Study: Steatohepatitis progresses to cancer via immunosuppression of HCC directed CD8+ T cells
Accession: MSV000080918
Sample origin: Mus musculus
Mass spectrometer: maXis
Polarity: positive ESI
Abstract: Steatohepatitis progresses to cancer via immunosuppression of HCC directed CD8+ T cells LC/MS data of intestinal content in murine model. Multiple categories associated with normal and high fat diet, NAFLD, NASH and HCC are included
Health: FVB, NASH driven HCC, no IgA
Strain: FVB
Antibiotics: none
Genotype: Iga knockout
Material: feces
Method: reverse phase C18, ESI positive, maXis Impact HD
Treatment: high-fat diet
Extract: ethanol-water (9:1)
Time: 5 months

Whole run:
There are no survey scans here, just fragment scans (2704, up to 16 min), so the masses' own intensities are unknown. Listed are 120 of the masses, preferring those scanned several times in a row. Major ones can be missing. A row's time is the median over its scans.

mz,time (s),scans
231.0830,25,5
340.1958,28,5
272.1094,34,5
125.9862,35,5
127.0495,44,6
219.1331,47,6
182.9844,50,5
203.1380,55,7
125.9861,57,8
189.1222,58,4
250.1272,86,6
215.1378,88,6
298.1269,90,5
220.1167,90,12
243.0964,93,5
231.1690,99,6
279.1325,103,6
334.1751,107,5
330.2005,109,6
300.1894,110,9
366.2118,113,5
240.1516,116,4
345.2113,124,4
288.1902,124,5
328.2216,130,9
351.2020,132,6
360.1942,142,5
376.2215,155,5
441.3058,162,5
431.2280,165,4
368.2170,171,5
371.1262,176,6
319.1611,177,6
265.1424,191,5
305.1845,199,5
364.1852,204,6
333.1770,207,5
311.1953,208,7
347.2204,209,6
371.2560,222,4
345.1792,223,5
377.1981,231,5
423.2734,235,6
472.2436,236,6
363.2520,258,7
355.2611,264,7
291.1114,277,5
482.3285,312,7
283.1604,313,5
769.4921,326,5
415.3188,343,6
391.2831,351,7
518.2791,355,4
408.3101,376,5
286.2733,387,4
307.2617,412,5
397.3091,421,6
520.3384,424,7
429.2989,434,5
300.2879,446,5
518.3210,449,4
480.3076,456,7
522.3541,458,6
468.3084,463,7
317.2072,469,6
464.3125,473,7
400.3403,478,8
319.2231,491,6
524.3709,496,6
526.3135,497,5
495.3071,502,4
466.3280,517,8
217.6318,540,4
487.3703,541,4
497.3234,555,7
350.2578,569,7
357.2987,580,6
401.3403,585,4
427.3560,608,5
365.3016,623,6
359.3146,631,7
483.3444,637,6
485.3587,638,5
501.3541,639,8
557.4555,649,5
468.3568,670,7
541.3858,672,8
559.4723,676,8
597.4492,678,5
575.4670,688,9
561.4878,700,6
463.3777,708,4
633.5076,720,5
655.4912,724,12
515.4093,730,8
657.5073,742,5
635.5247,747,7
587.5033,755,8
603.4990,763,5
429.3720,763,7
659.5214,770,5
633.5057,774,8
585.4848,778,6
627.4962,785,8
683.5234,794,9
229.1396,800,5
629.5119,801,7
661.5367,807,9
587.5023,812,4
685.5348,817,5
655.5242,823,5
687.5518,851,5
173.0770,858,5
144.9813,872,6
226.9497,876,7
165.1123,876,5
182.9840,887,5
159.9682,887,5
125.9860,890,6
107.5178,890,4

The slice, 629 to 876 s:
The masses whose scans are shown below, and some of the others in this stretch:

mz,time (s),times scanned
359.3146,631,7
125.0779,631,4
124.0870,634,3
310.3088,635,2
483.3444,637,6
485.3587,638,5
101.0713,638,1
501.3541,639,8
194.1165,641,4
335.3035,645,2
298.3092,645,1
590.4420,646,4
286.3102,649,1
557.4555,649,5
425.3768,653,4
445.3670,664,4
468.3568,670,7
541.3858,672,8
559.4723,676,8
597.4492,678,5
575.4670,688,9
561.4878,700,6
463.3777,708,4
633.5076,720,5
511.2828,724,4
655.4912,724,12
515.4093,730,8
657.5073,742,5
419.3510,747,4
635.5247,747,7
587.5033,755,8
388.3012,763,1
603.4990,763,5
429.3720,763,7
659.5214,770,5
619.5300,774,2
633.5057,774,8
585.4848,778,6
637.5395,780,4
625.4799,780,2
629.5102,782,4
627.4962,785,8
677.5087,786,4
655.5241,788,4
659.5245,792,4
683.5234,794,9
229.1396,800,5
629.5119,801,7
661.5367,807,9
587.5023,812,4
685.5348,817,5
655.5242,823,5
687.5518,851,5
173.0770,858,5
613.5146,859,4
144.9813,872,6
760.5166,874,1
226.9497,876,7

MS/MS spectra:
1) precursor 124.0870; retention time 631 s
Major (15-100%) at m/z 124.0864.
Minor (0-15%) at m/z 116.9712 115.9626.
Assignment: Tentative composition C6H10N3+.

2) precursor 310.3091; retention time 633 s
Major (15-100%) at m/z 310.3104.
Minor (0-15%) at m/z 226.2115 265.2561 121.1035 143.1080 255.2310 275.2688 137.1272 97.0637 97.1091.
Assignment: Tentative composition C20H40NO+.

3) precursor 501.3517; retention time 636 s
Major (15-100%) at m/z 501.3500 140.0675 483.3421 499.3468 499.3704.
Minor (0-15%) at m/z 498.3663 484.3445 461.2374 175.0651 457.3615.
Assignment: Mass differences fit H2O to 483.3421, CO2 to 457.3615.

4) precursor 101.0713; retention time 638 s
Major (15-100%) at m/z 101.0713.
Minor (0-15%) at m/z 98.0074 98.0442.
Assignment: Composition C4H9N2O+; not identified further. A better scan would help confirm this.

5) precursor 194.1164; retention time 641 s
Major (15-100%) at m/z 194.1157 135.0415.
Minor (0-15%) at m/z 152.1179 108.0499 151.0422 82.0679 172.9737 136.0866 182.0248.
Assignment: Tentative composition C11H16NO2+.

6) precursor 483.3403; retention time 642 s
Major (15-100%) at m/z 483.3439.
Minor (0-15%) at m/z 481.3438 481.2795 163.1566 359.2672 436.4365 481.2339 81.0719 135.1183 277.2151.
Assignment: Tentative composition C29H48NaO4+. Another ion of the same compound would help confirm this.

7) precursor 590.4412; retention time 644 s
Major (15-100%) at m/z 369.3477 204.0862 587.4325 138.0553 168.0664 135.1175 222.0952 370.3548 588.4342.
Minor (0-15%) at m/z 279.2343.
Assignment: Tentative composition C35H60NO6+.
Fragment ions: 369.3477 C27H45+ | 222.0952 C8H16NO6+ | 204.0862 C8H14NO5+ | 138.0553 C7H8NO2+ | 135.1175 C10H15+
Chance of each structure for C35H59NO6 [M+H]+: CC(=O)NC1C(OC2CCC3(C)C(=CCC4C3CCC3(C)C(C(C)CCCC(C)C)CCC43)C2)OC(CO)C(O)C1O: 0.20 | CC(=O)NC1C(OC2CCC3(C)C(C=CC4C3CCC3(C)C(C(C)CCCC(C)C)CCC43)C2)OC(CO)C(O)C1O: 0.11 | none of these: 0.69

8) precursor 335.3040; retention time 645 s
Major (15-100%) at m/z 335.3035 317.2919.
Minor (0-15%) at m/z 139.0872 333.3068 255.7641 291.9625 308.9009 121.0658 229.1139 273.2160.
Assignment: Tentative composition C21H39N2O+. A better scan would help confirm this.

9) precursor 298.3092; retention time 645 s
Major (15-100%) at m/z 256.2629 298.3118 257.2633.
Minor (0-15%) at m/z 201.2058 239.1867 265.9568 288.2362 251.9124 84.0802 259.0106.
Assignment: Likely formula C19H39NO ([M+H]+, ion C19H40NO+). A better scan would help confirm this.
Fragment ions: 298.3118 C19H40NO+ (precursor) | 256.2629 C16H34NO+ (loss of C3H6)

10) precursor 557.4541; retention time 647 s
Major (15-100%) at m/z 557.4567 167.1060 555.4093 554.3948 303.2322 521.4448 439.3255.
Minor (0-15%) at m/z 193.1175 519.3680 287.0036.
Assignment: Tentative composition C36H61O4+. A better scan would help confirm this.

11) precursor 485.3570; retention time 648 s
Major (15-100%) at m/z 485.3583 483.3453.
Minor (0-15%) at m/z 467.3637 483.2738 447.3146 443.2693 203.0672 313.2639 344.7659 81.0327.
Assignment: Tentative composition C29H50NaO4+. Another ion of the same compound would help confirm this.

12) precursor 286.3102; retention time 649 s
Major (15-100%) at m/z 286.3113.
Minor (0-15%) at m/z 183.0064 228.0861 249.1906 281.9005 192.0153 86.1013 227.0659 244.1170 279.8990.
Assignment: Tentative composition C18H40NO+. A better scan would help confirm this.

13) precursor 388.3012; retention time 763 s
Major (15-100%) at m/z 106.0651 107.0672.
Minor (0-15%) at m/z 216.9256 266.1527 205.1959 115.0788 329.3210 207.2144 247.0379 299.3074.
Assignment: Small ions: 106.0651 C7H8N+. Candidate ion formulas, none certain: C28H38N+, score 0.18.

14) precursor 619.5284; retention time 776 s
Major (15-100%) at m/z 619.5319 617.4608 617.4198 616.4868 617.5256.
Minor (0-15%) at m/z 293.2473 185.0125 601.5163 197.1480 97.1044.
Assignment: Tentative composition C39H71O5+.

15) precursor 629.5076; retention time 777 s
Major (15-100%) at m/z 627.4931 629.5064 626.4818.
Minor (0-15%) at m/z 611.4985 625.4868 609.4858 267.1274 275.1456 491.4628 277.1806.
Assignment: Tentative composition C38H70NaO5+.

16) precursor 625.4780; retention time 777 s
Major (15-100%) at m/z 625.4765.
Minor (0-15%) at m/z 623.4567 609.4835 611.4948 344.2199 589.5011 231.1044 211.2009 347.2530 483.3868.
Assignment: Composition C38H66NaO5+; not identified further. Another ion of the same compound would help confirm this.

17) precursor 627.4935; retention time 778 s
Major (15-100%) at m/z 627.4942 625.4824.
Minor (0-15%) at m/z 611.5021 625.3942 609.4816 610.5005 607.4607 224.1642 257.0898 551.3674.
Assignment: Tentative composition C40H67O5+. A better scan would help confirm this.

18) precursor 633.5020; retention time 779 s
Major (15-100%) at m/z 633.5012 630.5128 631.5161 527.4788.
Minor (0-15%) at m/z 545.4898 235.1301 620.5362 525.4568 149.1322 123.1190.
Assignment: Small ions: 149.1322 C11H17+.

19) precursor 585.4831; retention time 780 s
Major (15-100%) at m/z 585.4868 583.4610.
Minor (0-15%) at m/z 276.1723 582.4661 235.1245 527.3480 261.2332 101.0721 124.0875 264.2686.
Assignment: Tentative composition C38H65O4+. A better scan would help confirm this.

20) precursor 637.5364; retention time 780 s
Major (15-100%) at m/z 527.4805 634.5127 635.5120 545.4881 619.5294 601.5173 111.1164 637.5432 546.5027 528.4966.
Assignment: A weak lead: MG 36:3;O2, C39H72O6, [M+H]+.
Fragment ions: 637.5432 C39H73O6+ (precursor) | 619.5294 C39H71O5+ (loss of H2O) | 601.5173 C39H69O4+ (loss of 2 H2O) | 546.5027 C36H66O3+• | 545.4881 C36H65O3+ (loss of C3H8O3) | 527.4805 C36H63O2+ | 111.1164 C8H15+

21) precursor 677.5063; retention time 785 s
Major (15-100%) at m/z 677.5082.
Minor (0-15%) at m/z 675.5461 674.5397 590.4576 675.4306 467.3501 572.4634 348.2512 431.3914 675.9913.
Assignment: Tentative composition C37H70N2NaO7+. Another ion of the same compound would help confirm this.

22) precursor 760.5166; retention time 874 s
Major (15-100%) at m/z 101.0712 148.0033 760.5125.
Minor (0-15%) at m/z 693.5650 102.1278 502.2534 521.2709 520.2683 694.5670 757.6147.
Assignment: Small ions: 102.1278 C6H16N+, 101.0712 C4H9N2O+.

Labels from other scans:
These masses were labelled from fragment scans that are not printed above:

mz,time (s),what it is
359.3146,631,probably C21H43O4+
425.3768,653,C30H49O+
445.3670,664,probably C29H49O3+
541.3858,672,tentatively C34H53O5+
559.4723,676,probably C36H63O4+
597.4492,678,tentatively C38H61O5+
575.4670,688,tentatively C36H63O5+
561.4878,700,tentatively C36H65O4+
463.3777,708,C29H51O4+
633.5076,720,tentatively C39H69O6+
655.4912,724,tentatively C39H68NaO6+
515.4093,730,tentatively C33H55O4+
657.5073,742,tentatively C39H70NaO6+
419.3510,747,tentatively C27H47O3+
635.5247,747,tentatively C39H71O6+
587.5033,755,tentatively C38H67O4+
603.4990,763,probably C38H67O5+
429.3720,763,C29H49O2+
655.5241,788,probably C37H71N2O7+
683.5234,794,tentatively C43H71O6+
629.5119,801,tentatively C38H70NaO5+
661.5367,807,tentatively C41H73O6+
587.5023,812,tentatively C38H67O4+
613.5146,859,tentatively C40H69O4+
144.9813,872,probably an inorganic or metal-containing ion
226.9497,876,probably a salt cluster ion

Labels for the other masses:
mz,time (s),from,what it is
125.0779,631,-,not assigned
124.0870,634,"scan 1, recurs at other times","tentatively C6H10N3+ (perhaps background, or a peak's tail)"
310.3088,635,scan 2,tentatively C20H40NO+
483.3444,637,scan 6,tentatively C29H48NaO4+
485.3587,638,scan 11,tentatively C29H50NaO4+
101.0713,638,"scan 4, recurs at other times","probably C4H9N2O+ (perhaps background, or a peak's tail)"
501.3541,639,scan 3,not assigned
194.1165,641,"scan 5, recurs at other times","tentatively C11H16NO2+ (perhaps background, or a peak's tail)"
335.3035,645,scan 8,tentatively C21H39N2O+
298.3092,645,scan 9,probably C19H39NO [M+H]+
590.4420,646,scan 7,tentatively C35H60NO6+
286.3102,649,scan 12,tentatively C18H40NO+
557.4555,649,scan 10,tentatively C36H61O4+
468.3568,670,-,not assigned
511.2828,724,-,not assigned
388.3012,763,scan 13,not assigned
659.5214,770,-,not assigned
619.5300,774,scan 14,tentatively C39H71O5+
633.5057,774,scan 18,not assigned
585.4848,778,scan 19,tentatively C38H65O4+
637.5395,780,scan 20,"tentatively MG 36:3;O2, C39H72O6 [M+H]+"
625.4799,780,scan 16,probably C38H66NaO5+
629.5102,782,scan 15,tentatively C38H70NaO5+
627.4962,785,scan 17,tentatively C40H67O5+
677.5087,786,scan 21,tentatively C37H70N2NaO7+
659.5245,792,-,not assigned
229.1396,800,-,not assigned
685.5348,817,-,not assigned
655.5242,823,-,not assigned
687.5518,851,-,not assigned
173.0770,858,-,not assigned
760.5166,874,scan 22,not assigned